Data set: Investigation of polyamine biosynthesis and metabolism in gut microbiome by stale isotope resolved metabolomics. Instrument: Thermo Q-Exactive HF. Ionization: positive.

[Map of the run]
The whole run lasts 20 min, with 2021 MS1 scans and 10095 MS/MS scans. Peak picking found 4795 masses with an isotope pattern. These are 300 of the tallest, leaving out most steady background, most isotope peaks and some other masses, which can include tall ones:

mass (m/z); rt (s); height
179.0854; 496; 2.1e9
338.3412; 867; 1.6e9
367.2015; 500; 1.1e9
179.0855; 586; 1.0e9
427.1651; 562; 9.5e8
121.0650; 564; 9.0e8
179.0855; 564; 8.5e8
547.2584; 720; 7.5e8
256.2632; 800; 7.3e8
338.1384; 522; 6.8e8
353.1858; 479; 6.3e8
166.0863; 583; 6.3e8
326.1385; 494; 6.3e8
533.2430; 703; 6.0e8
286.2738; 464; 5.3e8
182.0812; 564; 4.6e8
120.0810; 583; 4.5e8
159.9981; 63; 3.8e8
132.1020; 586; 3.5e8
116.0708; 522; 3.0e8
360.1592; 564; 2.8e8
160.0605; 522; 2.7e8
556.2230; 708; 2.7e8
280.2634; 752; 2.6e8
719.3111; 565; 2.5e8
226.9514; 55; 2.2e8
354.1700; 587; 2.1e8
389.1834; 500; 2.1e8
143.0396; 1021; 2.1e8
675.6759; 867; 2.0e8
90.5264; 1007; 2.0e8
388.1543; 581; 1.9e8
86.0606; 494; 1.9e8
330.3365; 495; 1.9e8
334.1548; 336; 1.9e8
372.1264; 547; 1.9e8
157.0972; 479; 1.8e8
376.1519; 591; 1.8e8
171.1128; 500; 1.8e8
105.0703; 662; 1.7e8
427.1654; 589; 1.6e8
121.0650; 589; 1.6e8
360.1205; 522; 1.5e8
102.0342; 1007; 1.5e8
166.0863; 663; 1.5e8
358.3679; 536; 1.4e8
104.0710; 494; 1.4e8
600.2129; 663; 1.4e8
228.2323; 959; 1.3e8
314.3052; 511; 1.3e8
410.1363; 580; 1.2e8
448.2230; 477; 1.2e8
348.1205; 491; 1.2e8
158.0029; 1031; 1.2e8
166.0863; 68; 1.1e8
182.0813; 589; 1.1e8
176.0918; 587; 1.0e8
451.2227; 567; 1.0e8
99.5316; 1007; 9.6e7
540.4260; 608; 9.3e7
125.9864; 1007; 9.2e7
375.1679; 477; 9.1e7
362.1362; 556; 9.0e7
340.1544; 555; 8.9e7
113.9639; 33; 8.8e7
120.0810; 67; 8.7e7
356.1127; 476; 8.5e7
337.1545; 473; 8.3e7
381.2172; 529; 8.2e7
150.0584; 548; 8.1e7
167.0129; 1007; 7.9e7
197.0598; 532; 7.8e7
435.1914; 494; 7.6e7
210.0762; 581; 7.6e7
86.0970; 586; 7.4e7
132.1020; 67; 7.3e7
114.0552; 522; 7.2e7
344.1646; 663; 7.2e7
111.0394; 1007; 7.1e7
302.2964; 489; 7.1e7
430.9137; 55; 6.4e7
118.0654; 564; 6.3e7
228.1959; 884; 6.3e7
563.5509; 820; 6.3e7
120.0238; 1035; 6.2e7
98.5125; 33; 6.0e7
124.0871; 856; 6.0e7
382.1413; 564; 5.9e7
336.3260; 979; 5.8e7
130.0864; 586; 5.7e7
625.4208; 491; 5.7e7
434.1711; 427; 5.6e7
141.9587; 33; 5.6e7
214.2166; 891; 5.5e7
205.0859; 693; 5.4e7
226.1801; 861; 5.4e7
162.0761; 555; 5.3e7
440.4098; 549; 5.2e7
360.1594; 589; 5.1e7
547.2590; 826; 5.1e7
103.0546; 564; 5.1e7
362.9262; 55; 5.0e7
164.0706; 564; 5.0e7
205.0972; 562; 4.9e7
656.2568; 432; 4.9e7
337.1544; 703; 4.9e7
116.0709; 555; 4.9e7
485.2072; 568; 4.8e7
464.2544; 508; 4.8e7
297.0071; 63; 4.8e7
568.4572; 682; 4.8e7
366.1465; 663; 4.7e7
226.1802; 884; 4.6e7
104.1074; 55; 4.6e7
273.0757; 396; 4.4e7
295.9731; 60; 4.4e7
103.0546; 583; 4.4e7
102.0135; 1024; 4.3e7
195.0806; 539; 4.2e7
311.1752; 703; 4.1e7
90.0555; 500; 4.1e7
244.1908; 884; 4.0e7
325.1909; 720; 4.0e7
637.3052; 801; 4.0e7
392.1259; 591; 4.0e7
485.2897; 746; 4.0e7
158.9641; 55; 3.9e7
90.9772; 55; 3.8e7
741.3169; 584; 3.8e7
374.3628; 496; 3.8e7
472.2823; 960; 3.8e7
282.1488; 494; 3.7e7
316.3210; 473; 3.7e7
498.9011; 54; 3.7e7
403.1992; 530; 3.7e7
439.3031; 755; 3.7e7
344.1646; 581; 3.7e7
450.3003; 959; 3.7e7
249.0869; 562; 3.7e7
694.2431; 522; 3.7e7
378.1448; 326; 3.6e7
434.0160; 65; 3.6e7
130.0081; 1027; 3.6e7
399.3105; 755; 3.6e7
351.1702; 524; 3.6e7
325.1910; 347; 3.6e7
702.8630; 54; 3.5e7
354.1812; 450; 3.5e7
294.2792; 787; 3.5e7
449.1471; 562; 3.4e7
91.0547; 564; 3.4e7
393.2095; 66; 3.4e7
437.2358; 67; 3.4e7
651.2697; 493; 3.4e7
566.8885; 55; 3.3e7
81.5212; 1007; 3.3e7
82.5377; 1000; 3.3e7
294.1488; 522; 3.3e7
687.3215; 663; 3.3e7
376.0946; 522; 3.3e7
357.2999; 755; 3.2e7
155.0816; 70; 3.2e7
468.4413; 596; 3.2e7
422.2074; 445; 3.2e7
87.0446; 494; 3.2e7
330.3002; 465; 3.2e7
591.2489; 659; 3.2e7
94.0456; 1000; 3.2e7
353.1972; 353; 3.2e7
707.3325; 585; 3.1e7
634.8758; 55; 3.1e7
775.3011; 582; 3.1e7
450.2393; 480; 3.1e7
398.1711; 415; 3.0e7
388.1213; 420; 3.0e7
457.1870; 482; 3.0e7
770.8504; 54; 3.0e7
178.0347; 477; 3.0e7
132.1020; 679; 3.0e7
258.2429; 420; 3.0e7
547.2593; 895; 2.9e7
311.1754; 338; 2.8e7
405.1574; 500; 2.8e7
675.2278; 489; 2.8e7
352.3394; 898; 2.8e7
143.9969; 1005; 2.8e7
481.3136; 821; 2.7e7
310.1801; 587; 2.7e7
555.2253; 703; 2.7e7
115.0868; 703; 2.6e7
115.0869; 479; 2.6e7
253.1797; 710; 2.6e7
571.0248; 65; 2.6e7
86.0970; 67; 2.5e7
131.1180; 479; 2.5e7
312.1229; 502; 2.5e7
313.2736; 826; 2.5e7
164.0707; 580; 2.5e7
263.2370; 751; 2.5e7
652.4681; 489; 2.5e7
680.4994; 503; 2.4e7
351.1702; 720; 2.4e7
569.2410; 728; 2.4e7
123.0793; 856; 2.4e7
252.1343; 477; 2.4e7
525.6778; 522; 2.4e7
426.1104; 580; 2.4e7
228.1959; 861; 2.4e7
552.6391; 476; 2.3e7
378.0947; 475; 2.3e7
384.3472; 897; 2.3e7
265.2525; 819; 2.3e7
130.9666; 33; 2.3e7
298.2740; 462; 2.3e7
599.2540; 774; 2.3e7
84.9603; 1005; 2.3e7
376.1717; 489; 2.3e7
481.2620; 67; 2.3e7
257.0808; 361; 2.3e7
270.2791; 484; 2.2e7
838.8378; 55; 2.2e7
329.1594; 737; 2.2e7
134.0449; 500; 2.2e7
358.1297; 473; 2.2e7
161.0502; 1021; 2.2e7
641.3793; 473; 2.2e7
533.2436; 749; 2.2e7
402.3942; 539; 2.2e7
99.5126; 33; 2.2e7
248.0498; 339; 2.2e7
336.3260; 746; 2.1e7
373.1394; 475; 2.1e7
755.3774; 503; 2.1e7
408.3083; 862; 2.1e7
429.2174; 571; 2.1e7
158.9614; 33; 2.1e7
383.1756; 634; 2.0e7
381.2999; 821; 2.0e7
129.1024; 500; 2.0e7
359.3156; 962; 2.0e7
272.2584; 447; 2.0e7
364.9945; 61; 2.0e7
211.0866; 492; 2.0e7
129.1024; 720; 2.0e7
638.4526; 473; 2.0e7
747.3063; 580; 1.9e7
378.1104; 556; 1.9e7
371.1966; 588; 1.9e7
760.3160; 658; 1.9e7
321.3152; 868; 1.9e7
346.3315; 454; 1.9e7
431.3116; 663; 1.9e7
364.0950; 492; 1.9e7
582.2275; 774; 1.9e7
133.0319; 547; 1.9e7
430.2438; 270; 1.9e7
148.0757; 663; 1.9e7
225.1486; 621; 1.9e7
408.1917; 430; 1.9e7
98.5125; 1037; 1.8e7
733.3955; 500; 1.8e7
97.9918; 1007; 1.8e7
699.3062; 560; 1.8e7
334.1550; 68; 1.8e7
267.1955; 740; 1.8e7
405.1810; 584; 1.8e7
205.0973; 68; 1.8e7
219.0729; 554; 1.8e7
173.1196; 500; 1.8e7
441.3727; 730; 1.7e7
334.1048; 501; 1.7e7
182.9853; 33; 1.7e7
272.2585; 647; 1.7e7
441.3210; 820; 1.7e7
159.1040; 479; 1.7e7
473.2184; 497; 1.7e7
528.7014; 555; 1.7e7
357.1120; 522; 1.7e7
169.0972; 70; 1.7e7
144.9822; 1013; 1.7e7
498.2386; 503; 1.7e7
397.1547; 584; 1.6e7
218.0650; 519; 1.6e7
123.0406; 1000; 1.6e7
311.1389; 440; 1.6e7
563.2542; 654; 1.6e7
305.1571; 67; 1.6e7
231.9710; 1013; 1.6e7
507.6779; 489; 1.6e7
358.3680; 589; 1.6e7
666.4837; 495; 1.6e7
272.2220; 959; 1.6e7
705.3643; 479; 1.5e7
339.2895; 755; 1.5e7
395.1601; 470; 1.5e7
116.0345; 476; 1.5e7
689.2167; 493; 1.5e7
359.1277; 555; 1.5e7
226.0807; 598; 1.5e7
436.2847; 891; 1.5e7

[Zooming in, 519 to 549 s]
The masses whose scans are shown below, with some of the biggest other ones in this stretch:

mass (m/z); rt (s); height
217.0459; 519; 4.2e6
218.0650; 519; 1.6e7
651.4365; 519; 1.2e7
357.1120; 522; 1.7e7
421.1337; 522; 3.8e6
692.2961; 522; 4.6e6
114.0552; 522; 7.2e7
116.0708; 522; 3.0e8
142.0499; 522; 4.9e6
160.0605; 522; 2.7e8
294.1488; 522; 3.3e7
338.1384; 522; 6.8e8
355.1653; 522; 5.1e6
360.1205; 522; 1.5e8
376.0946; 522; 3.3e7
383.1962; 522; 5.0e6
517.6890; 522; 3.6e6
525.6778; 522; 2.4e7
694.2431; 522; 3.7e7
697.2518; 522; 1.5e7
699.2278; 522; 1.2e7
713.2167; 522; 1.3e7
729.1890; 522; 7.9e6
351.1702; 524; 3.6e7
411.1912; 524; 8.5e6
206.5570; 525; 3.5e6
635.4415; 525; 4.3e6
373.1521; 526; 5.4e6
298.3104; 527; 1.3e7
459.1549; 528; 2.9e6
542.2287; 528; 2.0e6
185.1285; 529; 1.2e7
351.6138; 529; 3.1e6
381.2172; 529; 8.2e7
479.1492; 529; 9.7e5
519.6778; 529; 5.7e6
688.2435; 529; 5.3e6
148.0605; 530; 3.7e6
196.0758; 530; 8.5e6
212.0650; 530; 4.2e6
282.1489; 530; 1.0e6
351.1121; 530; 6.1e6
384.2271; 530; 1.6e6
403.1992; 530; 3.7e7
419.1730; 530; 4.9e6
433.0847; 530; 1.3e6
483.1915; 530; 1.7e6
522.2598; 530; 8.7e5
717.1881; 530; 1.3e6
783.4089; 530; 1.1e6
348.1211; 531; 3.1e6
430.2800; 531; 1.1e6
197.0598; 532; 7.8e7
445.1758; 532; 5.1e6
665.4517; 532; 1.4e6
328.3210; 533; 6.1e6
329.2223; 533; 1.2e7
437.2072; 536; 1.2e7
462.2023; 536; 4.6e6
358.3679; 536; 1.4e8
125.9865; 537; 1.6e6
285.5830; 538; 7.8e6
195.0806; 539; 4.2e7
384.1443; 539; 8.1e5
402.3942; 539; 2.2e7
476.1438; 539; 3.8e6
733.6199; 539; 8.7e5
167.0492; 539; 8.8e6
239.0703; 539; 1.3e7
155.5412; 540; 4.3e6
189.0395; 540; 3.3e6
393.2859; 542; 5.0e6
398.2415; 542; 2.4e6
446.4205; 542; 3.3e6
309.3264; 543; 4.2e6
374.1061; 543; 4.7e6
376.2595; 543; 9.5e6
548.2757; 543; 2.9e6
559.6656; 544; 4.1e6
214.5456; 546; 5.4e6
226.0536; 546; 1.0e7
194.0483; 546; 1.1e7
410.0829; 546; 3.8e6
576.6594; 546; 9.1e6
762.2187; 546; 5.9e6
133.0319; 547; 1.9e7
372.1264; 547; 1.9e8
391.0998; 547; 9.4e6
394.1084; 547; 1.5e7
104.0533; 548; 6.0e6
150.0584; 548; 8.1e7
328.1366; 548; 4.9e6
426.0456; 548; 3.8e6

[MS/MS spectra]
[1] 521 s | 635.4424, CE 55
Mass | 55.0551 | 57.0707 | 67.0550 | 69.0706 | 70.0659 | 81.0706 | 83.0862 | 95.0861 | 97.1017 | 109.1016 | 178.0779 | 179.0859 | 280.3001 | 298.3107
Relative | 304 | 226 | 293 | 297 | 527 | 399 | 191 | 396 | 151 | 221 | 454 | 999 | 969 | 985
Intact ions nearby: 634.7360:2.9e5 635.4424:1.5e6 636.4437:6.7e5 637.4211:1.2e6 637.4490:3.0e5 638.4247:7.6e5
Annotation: By mass alone: 109.1016 C8H13+, 97.1017 C7H13+, 95.0861 C7H11+, 83.0862 C6H11+, 81.0706 C6H9+, 70.0659 C4H8N+, 69.0706 C5H9+, 67.0550 C5H7+. Often a marker: 70.0659 (proline immonium); isomers are possible.

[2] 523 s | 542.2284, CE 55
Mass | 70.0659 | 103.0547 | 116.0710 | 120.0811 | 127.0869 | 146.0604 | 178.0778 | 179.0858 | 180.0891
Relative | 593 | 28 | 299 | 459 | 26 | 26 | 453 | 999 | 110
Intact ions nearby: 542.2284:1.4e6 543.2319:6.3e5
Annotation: [M+H]+ of C31H31N3O6; a weak lead is O=C(NC(Cc1ccccc1)C(=O)NCC(=O)N1CCCC1C(=O)O)OCC1c2ccccc2-c2ccccc21 or something close to it. (p = 0.52). Likely class: Polypeptides.
Chance of each structure for C31H31N3O6 [M+H]+:
O=C(NC(Cc1ccccc1)C(=O)NCC(=O)N1CCCC1C(=O)O)OCC1c2ccccc2-c2ccccc21 (21%)
O=C(CNC(=O)OCC1c2ccccc2-c2ccccc21)NC(Cc1ccccc1)C(=O)N1CCCC1C(=O)O (8%)
other (71%)
Assigned peaks:
70.0659 C4H8N+
116.0710 C5H10NO2+
120.0811 C8H10N+
178.0778 C14H10+•
179.0858 C14H11+

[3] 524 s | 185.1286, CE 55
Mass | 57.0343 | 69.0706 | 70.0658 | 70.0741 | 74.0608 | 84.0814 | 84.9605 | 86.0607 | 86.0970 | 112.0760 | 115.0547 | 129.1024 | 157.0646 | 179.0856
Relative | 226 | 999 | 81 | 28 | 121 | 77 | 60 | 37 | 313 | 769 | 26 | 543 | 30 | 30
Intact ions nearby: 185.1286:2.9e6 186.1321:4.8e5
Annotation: Likely formula C9H16N2O2 ([M+H]+, ion C9H17N2O2+). (p = 0.75).
Assigned peaks:
57.0343 C3H5O+
69.0706 C5H9+
70.0658 C4H8N+
74.0608 C3H8NO+
84.0814 C5H10N+
86.0970 C5H12N+ (C4H5NO2 lost)
112.0760 C6H10NO+ (C3H7NO lost)
129.1024 C6H13N2O+ (C3H4O lost)

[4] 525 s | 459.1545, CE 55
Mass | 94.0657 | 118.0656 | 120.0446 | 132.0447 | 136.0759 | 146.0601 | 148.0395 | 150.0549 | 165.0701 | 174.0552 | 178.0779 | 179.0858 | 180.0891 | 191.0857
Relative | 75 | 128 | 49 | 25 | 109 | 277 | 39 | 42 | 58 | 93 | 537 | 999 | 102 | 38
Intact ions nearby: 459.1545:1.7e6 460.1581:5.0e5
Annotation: Ion formula C26H23N2O6+; adduct and structure open. (p = 0.93).
Assigned peaks:
94.0657 C6H8N+
118.0656 C8H8N+
120.0446 C7H6NO+
136.0759 C8H10NO+
146.0601 C9H8NO+
150.0549 C8H8NO2+
165.0701 C13H9+
174.0552 C10H8NO2+
178.0779 C14H10+•
179.0858 C14H11+

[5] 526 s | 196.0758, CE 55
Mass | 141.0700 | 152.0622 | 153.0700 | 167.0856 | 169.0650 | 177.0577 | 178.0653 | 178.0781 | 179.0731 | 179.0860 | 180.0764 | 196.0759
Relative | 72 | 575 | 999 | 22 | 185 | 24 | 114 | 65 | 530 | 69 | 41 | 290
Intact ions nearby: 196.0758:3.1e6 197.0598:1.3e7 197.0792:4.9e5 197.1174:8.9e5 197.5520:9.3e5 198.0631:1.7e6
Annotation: Likely formula C13H9NO ([M+H]+, ion C13H10NO+). (p = 0.82).
Chance of each structure for C13H9NO [M+H]+:
N-fluoren-9-ylidenehydroxylamine, ON=C1c2ccccc2-c2ccccc21 (13%)
4-phenylbenzonitrile oxide, [O-][N+]#Cc1ccc(-c2ccccc2)cc1 (10%)
other (77%)
Assigned peaks:
141.0700 C11H9+ (C2HNO lost)
152.0622 C12H8+•
153.0700 C12H9+ (HNCO lost)
169.0650 C12H9O+ (HCN lost)
178.0653 C13H8N+ (H2O lost)
179.0731 C13H9N+•
196.0759 C13H10NO+ precursor

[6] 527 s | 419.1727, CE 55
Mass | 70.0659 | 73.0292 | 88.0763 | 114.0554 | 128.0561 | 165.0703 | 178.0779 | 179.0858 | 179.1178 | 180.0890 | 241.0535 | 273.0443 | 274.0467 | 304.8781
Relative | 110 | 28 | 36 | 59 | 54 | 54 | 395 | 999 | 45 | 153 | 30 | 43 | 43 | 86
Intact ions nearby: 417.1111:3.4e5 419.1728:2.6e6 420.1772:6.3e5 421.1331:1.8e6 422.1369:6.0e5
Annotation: Likely formula C23H28N2O3 ([M+K]+, ion C23H28KN2O3+). This ion alone may not settle the call. (p = 0.71).
Assigned peaks:
70.0659 C4H8N+
114.0554 C5H8NO2+
165.0703 C13H9+
178.0779 C14H10+•
179.0858 C14H11+
179.1178 C10H15N2O+
273.0443 C15H10KN2O+

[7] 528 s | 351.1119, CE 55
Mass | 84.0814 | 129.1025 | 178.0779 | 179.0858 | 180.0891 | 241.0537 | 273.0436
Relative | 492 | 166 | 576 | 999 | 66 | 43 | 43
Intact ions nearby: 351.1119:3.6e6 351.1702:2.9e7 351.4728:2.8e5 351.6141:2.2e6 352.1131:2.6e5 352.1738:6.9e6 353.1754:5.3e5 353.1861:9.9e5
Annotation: By mass alone: 129.1025 C6H13N2O+, 84.0814 C5H10N+. Often a marker: 84.0814 (lysine or pipecolate immonium); isomers are possible. Formula candidates: C15H19N4O4S+, score 0.48. The spectrum may be mixed.

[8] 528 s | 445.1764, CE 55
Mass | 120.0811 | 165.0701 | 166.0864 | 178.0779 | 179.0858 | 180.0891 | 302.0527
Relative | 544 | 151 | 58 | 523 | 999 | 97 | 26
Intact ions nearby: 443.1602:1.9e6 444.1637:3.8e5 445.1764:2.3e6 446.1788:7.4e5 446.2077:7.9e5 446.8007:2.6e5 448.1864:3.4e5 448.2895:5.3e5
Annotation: Likely formula C26H24N2O5 ([M+H]+, ion C26H25N2O5+). (p = 0.99). Likely class: Carboxylic acids and derivatives.
Chance of each structure for C26H24N2O5 [M+H]+:
O=C(CNC(=O)OCC1c2ccccc2-c2ccccc21)NC(Cc1ccccc1)C(=O)O (44%)
O=C(O)CNC(=O)C(Cc1ccccc1)NC(=O)OCC1c2ccccc2-c2ccccc21 (5%)
other (51%)
Assigned peaks:
120.0811 C8H10N+
165.0701 C13H9+
166.0864 C9H12NO2+
178.0779 C14H10+•
179.0858 C14H11+

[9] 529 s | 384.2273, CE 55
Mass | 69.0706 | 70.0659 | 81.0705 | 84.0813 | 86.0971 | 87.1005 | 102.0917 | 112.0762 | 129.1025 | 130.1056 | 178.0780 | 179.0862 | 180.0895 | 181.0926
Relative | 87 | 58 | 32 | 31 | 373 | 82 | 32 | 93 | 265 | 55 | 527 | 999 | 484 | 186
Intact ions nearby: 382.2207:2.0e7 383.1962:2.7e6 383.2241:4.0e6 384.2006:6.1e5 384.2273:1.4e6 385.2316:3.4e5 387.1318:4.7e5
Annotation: Tentative composition C22H30N3O3+. This ion alone may not settle the call. (p = 0.63).
Assigned peaks:
69.0706 C5H9+
70.0659 C4H8N+
86.0971 C5H12N+
112.0762 C6H10NO+
129.1025 C6H13N2O+
178.0780 C14H10+•
179.0862 C14H11+

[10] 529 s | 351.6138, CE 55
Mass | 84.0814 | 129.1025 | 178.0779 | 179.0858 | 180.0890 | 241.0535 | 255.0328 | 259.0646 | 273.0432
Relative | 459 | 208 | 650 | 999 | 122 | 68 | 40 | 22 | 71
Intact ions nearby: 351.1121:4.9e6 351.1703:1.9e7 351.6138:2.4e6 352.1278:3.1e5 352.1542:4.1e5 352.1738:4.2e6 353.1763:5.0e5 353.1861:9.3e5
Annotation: By mass alone: 129.1025 C6H13N2O+, 84.0814 C5H10N+. Often a marker: 84.0814 (lysine or pipecolate immonium); isomers are possible. The spectrum may be mixed.

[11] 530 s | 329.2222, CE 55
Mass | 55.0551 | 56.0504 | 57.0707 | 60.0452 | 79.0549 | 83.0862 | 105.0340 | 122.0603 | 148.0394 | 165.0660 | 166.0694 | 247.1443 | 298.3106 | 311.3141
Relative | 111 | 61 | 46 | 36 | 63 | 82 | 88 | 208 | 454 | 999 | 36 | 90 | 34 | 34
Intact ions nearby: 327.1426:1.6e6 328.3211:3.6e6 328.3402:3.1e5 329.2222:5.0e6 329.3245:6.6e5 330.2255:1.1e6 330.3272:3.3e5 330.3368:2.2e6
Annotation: Likely formula C20H28N2O2 ([M+H]+, ion C20H29N2O2+). (p = 0.98). Likely class: Benzene and substituted derivatives.
Chance of each structure for C20H28N2O2 [M+H]+:
4-N,4-N-dicyclohexylbenzene-1,4-dicarboxamide, NC(=O)c1ccc(C(=O)N(C2CCCCC2)C2CCCCC2)cc1 (9%)
3-N,3-N-dicyclohexylbenzene-1,3-dicarboxamide, NC(=O)c1cccc(C(=O)N(C2CCCCC2)C2CCCCC2)c1 (9%)
other (82%)
Assigned peaks:
55.0551 C4H7+
56.0504 C3H6N+
57.0707 C4H9+
79.0549 C6H7+
83.0862 C6H11+
105.0340 C7H5O+
122.0603 C7H8NO+
148.0394 C8H6NO2+
165.0660 C8H9N2O2+
247.1443 C14H19N2O2+ (C6H10 lost)

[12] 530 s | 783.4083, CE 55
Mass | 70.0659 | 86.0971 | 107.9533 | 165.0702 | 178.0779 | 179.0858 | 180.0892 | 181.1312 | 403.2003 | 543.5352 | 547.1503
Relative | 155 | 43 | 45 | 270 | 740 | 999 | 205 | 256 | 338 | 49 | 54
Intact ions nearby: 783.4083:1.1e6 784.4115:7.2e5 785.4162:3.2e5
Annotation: Elutes with scan 6, and the two masses fit one molecule, C23H28N2O3, as [M+K]+ there and [2M+Na]+ here. So this ion is probably C46H56N4NaO6+.
Assigned peaks:
70.0659 C4H8N+
86.0971 C5H12N+
165.0702 C13H9+
178.0779 C14H10+•
179.0858 C14H11+

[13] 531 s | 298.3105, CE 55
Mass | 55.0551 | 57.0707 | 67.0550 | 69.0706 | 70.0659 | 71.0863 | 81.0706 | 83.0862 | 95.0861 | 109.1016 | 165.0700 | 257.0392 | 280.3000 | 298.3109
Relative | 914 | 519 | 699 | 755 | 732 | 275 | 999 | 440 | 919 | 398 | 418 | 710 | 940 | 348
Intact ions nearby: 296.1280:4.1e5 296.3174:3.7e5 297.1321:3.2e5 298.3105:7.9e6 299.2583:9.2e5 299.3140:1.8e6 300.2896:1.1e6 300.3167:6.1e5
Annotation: Likely formula C19H39NO ([M+H]+, ion C19H40NO+). (p = 0.93).
Assigned peaks:
55.0551 C4H7+
57.0707 C4H9+
67.0550 C5H7+
69.0706 C5H9+
70.0659 C4H8N+
71.0863 C5H11+
81.0706 C6H9+
83.0862 C6H11+
95.0861 C7H11+
109.1016 C8H13+
298.3109 C19H40NO+ precursor

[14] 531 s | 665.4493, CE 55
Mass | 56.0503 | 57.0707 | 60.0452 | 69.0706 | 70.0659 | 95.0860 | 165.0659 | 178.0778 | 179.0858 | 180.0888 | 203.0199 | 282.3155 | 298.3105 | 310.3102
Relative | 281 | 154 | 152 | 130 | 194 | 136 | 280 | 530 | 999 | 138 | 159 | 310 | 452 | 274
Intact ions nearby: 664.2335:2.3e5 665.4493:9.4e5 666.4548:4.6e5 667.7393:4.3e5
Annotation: By mass alone: 95.0860 C7H11+, 70.0659 C4H8N+, 69.0706 C5H9+. Often a marker: 70.0659 (proline immonium); isomers are possible.

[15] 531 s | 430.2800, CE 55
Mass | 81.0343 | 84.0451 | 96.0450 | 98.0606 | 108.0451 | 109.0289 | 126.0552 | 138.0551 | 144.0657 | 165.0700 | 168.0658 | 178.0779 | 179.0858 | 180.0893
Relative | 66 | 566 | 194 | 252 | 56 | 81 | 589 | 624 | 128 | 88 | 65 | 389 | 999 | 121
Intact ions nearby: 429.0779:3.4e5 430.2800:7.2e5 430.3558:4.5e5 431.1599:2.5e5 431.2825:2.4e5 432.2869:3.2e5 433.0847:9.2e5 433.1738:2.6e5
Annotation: Tentative composition C22H40NO7+. (p = 0.88).
Assigned peaks:
81.0343 C5H5O+
84.0451 C4H6NO+
96.0450 C5H6NO+
98.0606 C5H8NO+
108.0451 C6H6NO+
109.0289 C6H5O2+
126.0552 C6H8NO2+
138.0551 C7H8NO2+
144.0657 C6H10NO3+
165.0700 C13H9+
168.0658 C8H10NO3+
178.0779 C14H10+•
179.0858 C14H11+

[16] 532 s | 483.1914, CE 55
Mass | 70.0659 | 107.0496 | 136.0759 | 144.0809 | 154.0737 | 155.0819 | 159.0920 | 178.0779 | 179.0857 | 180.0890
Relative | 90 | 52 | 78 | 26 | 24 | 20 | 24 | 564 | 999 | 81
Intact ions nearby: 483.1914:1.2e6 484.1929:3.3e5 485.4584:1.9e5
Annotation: Tentative composition C29H27N2O5+. (p = 0.85).
Assigned peaks:
70.0659 C4H8N+
107.0496 C7H7O+
136.0759 C8H10NO+
178.0779 C14H10+•
179.0857 C14H11+

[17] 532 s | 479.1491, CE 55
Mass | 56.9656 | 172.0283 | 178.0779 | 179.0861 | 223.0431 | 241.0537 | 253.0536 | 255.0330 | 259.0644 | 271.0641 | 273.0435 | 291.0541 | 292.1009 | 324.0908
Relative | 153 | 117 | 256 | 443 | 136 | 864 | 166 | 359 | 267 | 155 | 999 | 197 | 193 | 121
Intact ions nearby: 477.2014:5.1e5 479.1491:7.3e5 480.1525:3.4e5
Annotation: Likely calcium adduct ion: CaC18H33NO9S+. (p = 0.52)

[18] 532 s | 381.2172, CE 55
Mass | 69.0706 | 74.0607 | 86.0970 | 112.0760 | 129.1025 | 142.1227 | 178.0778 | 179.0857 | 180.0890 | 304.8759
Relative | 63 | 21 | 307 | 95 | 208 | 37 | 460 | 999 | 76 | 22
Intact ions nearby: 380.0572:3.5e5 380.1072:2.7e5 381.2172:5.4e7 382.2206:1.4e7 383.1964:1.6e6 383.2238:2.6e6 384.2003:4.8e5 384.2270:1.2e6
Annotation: Elutes with scan 6, and the two masses fit one molecule, C23H28N2O3, as [M+K]+ there and [M+H]+ here. That would make the ion C23H29N2O3+.
Chance of each structure for C23H28N2O3 [M+H]+:
CCC(=O)NCCCCCNC(=O)OCC1c2ccccc2-c2ccccc21 (in silico) (21%)
other (79%)
Assigned peaks:
69.0706 C5H9+
86.0970 C5H12N+
112.0760 C6H10NO+
129.1025 C6H13N2O+
178.0778 C14H10+•
179.0857 C14H11+

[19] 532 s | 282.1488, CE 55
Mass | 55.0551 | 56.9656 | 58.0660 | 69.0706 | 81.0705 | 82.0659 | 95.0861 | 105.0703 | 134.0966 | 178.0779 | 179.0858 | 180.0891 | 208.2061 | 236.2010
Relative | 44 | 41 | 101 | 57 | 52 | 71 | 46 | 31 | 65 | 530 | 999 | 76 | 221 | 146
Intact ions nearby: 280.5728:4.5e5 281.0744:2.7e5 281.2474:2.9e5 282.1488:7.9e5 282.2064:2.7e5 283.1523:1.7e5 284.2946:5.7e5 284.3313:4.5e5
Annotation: Likely formula C18H16O2 ([M+NH4]+, ion C18H20NO2+). (p = 0.71).
Chance of each structure:
9H-fluoren-9-ylmethyl 2-methylprop-2-enoate, C=C(C)C(=O)OCC1c2ccccc2-c2ccccc21 as [M+NH4]+ (21%)
9H-fluoren-1-ylmethyl 2-methylprop-2-enoate, C=C(C)C(=O)OCc1cccc2c1Cc1ccccc1-2 as [M+NH4]+ (7%)
C=C(C)C(=O)OC1Cc2ccccc2-c2ccccc21 as [M+NH4]+ (in silico) (6%)
9H-fluoren-9-ylmethyl 4-aminobutanoate, NCCCC(=O)OCC1c2ccccc2-c2ccccc21 as [M+H]+ (5%)
(9-methylfluoren-9-yl) 2-methylprop-2-enoate, C=C(C)C(=O)OC1(C)c2ccccc2-c2ccccc21 as [M+NH4]+ (4%)
other (57%)
Assigned peaks:
55.0551 C4H7+
69.0706 C5H9+
81.0705 C6H9+
95.0861 C7H11+
178.0779 C14H10+•
179.0858 C14H11+

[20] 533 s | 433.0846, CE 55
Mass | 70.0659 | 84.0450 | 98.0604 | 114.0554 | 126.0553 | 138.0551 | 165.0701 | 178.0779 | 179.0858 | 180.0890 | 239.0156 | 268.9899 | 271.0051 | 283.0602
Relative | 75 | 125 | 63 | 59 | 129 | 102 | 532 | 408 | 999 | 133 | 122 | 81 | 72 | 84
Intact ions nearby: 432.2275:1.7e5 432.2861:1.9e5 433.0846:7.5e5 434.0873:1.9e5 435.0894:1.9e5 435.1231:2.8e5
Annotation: By mass alone: 138.0551 C7H8NO2+, 126.0553 C6H8NO2+, 114.0554 C5H8NO2+, 98.0604 C5H8NO+, 84.0450 C4H6NO+, 70.0659 C4H8N+.

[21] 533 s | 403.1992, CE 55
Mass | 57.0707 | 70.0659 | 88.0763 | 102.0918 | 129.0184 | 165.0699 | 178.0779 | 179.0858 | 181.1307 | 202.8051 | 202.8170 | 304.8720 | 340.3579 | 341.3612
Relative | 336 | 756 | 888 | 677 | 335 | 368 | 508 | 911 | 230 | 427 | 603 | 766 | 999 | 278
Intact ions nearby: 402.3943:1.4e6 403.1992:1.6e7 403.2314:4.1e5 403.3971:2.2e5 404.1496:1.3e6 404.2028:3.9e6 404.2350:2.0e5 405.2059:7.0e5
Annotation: Elutes with scan 6, and together they fit one molecule, C23H28N2O3, as [M+K]+ there and [M+Na]+ here. The ion is then C23H28N2NaO3+.
Assigned peaks:
57.0707 C4H9+
70.0659 C4H8N+
88.0763 C4H10NO+
102.0918 C5H12NO+
129.0184 C6H4NNaO+•
165.0699 C13H9+
178.0779 C14H10+•
179.0858 C14H11+

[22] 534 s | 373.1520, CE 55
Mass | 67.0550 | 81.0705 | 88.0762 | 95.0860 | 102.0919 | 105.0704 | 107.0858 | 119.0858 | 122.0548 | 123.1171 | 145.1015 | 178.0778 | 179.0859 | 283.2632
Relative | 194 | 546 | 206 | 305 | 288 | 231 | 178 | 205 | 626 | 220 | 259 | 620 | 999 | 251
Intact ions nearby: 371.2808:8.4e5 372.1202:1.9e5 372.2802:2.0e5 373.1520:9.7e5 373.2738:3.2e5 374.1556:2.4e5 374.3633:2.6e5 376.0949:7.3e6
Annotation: Tentative composition C21H22N2NaO3+. (p = 0.71). Likely class: Fluorenes. This ion alone may not settle the call.
Assigned peaks:
67.0550 C5H7+
81.0705 C6H9+
88.0762 C4H10NO+
95.0860 C7H11+
102.0919 C5H12NO+
105.0704 C8H9+
107.0858 C8H11+
119.0858 C9H11+
123.1171 C9H15+
145.1015 C11H13+
178.0778 C14H10+•
179.0859 C14H11+

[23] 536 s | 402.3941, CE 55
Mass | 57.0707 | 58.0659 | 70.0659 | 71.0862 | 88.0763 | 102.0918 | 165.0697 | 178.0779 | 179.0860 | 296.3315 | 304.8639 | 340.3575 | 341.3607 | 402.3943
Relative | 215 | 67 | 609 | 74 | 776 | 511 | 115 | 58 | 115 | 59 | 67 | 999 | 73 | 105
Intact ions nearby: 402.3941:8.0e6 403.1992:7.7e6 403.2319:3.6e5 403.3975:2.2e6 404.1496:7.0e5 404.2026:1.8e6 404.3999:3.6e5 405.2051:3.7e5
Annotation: Ion formula C24H52NO3+; adduct and structure open. (p = 1.00). Likely class: Organonitrogen compounds.
Assigned peaks:
57.0707 C4H9+
58.0659 C3H8N+
70.0659 C4H8N+
71.0862 C5H11+
88.0763 C4H10NO+
102.0918 C5H12NO+
402.3943 C24H52NO3+ precursor

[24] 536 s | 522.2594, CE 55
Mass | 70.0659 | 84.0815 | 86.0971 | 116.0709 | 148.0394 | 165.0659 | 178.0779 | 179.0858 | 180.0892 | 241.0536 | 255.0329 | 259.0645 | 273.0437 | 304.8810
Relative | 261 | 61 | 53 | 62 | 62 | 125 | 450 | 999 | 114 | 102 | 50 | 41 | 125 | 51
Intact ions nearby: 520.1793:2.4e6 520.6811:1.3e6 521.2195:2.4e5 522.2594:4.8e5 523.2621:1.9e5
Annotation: By mass alone: 116.0709 C5H10NO2+, 86.0971 C5H12N+, 84.0815 C5H10N+, 70.0659 C4H8N+. Often a marker: 70.0659 (proline immonium); isomers are possible.

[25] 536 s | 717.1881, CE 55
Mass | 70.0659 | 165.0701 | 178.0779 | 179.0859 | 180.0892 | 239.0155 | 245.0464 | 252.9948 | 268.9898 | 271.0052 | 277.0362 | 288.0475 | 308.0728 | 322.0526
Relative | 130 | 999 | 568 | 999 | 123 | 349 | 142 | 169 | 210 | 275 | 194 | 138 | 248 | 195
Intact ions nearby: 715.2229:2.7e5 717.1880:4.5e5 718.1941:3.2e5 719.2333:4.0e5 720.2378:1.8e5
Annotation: By mass alone: 70.0659 C4H8N+.

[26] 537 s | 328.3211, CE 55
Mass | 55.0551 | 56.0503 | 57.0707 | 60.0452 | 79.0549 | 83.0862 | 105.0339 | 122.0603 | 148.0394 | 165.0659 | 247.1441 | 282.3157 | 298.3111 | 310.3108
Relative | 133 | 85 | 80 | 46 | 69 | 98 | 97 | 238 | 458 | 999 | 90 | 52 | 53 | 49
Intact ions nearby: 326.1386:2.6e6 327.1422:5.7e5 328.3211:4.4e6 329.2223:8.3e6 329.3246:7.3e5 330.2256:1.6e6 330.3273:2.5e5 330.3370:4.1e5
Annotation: Tentative composition C20H42NO2+. Some main peaks are unassigned, so the spectrum may be mixed.

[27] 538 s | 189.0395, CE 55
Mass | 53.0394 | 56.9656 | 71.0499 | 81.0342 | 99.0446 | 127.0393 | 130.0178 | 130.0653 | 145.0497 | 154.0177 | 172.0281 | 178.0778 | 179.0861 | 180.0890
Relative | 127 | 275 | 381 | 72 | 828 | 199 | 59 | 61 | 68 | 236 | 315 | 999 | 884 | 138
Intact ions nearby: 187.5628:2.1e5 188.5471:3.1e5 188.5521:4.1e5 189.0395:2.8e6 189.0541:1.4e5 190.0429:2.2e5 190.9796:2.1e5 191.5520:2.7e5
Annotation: By mass alone: 127.0393 C6H7O3+, 99.0446 C5H7O2+, 81.0342 C5H5O+, 71.0499 C4H7O+.

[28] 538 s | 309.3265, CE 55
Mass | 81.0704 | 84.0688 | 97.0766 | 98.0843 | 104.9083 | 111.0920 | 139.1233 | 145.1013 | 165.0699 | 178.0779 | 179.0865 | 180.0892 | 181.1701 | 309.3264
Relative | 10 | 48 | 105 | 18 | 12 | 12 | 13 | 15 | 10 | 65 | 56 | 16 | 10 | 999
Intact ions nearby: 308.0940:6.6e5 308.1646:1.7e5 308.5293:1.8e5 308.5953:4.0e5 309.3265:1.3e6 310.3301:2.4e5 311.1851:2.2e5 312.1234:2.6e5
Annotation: Likely formula C20H40N2 ([M+H]+, ion C20H41N2+). (p = 0.81).
Chance of each structure for C20H40N2 [M+H]+:
2-heptadecyl-4,5-dihydro-1H-imidazole, CCCCCCCCCCCCCCCCCC1=NCCN1 (48%)
other (52%)
Assigned peaks:
81.0704 C6H9+
97.0766 C5H9N2+
111.0920 C6H11N2+
139.1233 C8H15N2+
181.1701 C11H21N2+
309.3264 C20H41N2+ precursor

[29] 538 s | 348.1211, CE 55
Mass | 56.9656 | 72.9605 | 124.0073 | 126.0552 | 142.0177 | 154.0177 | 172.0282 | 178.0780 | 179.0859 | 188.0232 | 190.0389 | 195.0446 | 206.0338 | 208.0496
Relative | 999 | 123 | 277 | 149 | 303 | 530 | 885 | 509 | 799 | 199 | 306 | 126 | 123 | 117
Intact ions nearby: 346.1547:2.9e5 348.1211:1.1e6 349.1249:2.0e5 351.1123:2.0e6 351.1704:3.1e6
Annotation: Likely formula C19H19NO4 ([M+Na]+, ion C19H19NNaO4+). (p = 0.76). Likely class: Fluorenes. This ion alone may not settle the call.
Assigned peaks:
126.0552 C6H8NO2+
178.0780 C14H10+•
179.0859 C14H11+
190.0389 C12H7NaO+•
195.0446 C13H7O2+
206.0338 C12H7NaO2+•
208.0496 C12H9NaO2+•

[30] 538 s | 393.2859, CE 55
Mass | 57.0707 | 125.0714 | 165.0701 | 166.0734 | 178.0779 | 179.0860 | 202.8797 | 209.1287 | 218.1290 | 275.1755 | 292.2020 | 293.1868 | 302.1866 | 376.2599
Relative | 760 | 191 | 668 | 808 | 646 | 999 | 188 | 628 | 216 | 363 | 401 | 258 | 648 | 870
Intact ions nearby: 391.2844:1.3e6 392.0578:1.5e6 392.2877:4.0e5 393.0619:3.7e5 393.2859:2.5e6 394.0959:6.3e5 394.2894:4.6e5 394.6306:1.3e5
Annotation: Tentative composition C21H37N4O3+. This ion alone may not settle the call. (p = 0.73).
Assigned peaks:
57.0707 C4H9+
125.0714 C6H9N2O+
165.0701 C13H9+
178.0779 C14H10+•
179.0860 C14H11+
209.1287 C11H17N2O2+
218.1290 C12H16N3O+
293.1868 C16H25N2O3+

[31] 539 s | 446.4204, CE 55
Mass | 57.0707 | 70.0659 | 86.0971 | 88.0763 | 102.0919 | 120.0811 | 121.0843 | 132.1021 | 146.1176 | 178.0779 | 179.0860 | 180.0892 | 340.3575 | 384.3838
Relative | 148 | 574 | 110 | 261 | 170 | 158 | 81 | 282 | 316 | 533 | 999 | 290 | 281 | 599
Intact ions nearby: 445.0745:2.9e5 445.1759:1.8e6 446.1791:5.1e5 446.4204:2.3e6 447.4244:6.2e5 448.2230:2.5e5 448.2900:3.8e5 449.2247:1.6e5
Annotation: Tentative composition C26H56NO4+.

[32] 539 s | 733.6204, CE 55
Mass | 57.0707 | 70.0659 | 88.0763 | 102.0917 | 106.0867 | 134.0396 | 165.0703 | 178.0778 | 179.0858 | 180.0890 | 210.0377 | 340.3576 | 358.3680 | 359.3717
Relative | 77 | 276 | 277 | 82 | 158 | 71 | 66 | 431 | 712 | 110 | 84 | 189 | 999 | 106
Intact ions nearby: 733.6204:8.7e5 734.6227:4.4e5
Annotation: By mass alone: 106.0867 C4H12NO2+, 102.0917 C5H12NO+, 88.0763 C4H10NO+, 70.0659 C4H8N+. Often a marker: 70.0659 (proline immonium); isomers are possible.

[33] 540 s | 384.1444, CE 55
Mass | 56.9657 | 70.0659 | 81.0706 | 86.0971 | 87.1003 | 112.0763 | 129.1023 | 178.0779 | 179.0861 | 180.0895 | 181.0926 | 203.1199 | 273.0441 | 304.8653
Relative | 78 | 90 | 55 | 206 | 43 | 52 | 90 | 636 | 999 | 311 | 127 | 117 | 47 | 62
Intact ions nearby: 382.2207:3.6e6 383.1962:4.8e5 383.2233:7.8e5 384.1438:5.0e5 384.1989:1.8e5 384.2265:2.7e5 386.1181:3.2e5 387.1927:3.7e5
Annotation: Likely formula C21H21NO6 ([M+H]+, ion C21H22NO6+). (p = 0.71).
Chance of each structure for C21H21NO6 [M+H]+:
2-(9H-fluoren-9-ylmethoxycarbonylamino)hexanedioic acid, O=C(O)CCCC(NC(=O)OCC1c2ccccc2-c2ccccc21)C(=O)O (8%)
COC(=O)CCC(NC(=O)OCC1c2ccccc2-c2ccccc21)C(=O)O (5%)
Fmoc-N-Me-Glu-OH, CN(C(=O)OCC1c2ccccc2-c2ccccc21)C(CCC(=O)O)C(=O)O (4%)
other (83%)
Assigned peaks:
70.0659 C4H8N+
81.0706 C6H9+
86.0971 C5H12N+
112.0763 C6H10NO+
178.0779 C14H10+•
179.0861 C14H11+

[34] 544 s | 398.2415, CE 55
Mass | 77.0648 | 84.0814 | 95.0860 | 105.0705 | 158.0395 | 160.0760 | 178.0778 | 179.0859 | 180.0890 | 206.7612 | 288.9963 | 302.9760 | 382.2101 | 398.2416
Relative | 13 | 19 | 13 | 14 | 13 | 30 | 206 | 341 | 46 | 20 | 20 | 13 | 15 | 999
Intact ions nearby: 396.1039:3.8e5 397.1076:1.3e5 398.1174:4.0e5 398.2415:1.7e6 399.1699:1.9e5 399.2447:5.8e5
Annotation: Comes out with scan 30, and together they fit one molecule, C21H33N3O3, as [M+NH4]+ there and [M+Na]+ here. Tentatively CC(C)(C)C(=O)Nc1cc(NC(=O)C(C)(C)C)cc(NC(=O)C(C)(C)C)c1 (C21H33N3O3, [M+Na]+). This ion alone may not settle the call. (p = 0.62).
Assigned peaks:
84.0814 C5H10N+
105.0705 C8H9+
160.0760 C10H10NO+
178.0778 C14H10+•
179.0859 C14H11+
398.2416 C21H33N3NaO3+ precursor

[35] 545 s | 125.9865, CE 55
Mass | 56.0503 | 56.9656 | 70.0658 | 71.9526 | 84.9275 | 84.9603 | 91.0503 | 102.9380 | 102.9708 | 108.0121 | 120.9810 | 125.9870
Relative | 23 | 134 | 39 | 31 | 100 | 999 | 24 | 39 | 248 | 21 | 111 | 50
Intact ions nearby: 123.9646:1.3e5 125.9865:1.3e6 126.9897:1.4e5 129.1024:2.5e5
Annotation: Likely calcium adduct ion: CaC3H4NO2+. (p = 0.65)

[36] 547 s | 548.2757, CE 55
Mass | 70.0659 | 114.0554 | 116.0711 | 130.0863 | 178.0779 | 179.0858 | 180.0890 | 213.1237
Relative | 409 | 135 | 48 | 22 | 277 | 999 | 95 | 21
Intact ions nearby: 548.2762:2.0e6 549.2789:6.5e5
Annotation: Tentative composition C31H38N3O6+. (p = 0.79).
Assigned peaks:
70.0659 C4H8N+
114.0554 C5H8NO2+
116.0711 C5H10NO2+
178.0779 C14H10+•
179.0858 C14H11+

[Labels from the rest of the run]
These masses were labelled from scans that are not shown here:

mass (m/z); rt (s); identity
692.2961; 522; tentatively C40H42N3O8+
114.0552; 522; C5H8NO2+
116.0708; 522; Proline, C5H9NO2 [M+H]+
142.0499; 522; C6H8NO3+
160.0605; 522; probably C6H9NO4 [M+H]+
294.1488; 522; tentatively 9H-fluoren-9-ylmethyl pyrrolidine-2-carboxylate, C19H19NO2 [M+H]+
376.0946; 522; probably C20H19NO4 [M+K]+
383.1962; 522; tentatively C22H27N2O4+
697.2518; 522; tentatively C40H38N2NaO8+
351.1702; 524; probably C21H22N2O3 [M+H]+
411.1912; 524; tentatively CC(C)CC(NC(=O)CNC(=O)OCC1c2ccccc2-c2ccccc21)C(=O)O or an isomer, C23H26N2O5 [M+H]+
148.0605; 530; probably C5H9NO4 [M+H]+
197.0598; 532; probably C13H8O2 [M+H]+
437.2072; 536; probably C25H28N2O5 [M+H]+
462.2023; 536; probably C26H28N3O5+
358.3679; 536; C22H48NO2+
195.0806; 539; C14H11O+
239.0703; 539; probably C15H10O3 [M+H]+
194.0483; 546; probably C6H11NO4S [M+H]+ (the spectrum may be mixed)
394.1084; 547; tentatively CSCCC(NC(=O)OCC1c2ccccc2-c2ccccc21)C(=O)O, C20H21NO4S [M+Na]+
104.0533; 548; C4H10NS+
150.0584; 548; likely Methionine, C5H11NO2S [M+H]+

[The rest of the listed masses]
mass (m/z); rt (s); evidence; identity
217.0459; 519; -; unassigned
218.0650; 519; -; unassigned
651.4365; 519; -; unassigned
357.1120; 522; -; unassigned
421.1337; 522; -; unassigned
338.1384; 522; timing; probably [M+H]+ of the molecule that gives 376.0946 (C20H19NO4)
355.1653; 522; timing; probably [M+NH4]+ of the molecule that gives 376.0946 (C20H19NO4)
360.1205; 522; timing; probably [M+Na]+ of the molecule that gives 376.0946 (C20H19NO4)
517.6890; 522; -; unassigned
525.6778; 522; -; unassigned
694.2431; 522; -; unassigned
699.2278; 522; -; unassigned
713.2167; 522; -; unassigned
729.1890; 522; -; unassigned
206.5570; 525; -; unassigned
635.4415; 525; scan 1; unassigned
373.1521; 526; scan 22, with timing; probably [M+Na]+ of the molecule that gives 351.1702 (C21H22N2O3)
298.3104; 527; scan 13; probably C19H39NO [M+H]+
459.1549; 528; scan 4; C26H23N2O6+
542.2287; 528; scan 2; tentatively O=C(NC(Cc1ccccc1)C(=O)NCC(=O)N1CCCC1C(=O)O)OCC1c2ccccc2-c2ccccc21 or an isomer, C31H31N3O6 [M+H]+
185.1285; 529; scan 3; probably C9H16N2O2 [M+H]+
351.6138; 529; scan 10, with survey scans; probably an isotope peak of 351.1121
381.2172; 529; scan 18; probably C23H28N2O3 [M+H]+
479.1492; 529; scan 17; probably a calcium adduct ion
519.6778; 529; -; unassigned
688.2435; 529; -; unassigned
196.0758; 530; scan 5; probably C13H9NO [M+H]+
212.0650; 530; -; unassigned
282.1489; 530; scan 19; probably C18H16O2 [M+NH4]+
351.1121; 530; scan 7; unassigned
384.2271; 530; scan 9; tentatively C22H30N3O3+
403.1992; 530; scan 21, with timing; probably [M+Na]+ of the molecule that gives 381.2172 (C23H28N2O3)
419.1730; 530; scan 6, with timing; probably [M+K]+ of the molecule that gives 381.2172 (C23H28N2O3)
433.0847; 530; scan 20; unassigned
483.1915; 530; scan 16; tentatively C29H27N2O5+
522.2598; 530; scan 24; unassigned
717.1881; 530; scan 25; unassigned
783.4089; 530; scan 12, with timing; probably [2M+Na]+ of the molecule that gives 381.2172 (C23H28N2O3)
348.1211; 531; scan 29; probably C19H19NO4 [M+Na]+
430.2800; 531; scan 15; tentatively C22H40NO7+
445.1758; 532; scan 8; probably C26H24N2O5 [M+H]+
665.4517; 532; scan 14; unassigned
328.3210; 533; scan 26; tentatively C20H42NO2+ (the spectrum may be mixed)
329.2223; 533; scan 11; probably C20H28N2O2 [M+H]+
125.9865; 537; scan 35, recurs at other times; probably a calcium adduct ion (perhaps background, or a peak's tail)
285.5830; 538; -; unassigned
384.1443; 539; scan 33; probably C21H21NO6 [M+H]+
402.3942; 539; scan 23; C24H52NO3+
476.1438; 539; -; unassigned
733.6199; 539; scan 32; unassigned
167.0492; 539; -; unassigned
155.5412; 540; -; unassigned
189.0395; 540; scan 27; unassigned
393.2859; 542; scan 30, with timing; probably [M+NH4]+ of the molecule that gives 398.2415 (C21H33N3O3), usually a lab contaminant
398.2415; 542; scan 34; tentatively CC(C)(C)C(=O)Nc1cc(NC(=O)C(C)(C)C)cc(NC(=O)C(C)(C)C)c1, C21H33N3O3 [M+Na]+, usually a lab contaminant
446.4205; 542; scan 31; tentatively C26H56NO4+
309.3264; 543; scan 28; probably C20H40N2 [M+H]+
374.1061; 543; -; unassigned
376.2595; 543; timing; probably [M+H]+ of the molecule that gives 398.2415 (C21H33N3O3), usually a lab contaminant
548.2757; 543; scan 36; tentatively C31H38N3O6+
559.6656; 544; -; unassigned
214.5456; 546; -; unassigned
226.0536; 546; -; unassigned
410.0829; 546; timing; probably [M+K]+ of the molecule that gives 394.1084 (tentatively CSCCC(NC(=O)OCC1c2ccccc2-c2ccccc21)C(=O)O)
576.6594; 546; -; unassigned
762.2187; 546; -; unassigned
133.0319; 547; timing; probably [M+H-NH3]+ of the molecule that gives 150.0584 (likely Methionine)
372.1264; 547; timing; probably [M+H]+ of the molecule that gives 394.1084 (tentatively CSCCC(NC(=O)OCC1c2ccccc2-c2ccccc21)C(=O)O)
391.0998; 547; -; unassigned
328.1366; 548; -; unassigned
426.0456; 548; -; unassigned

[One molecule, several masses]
- At 522 s, 4 masses probably come from one molecule, C20H19NO4: 376.0946 [M+K]+, 338.1384 [M+H]+, 360.1205 [M+Na]+ and 355.1653 [M+NH4]+.
- At 524 s, 2 masses probably come from one molecule, C21H22N2O3: 351.1702 [M+H]+ and 373.1521 [M+Na]+.
- At 529 s, 4 masses probably come from one molecule, C23H28N2O3: 381.2172 [M+H]+, 403.1992 [M+Na]+, 419.1730 [M+K]+ and 783.4089 [2M+Na]+.
- At 542 s, 3 masses probably come from one molecule, tentatively CC(C)(C)C(=O)Nc1cc(NC(=O)C(C)(C)C)cc(NC(=O)C(C)(C)C)c1 (C21H33N3O3), usually a lab contaminant: 398.2415 [M+Na]+, 376.2595 [M+H]+ and 393.2859 [M+NH4]+.
- At 547 s, 3 masses probably come from one molecule, tentatively CSCCC(NC(=O)OCC1c2ccccc2-c2ccccc21)C(=O)O (C20H21NO4S): 394.1084 [M+Na]+, 372.1264 [M+H]+ and 410.0829 [M+K]+.
- At 548 s, 2 masses probably come from one molecule, likely Methionine (C5H11NO2S): 150.0584 [M+H]+ and 133.0319 [M+H-NH3]+.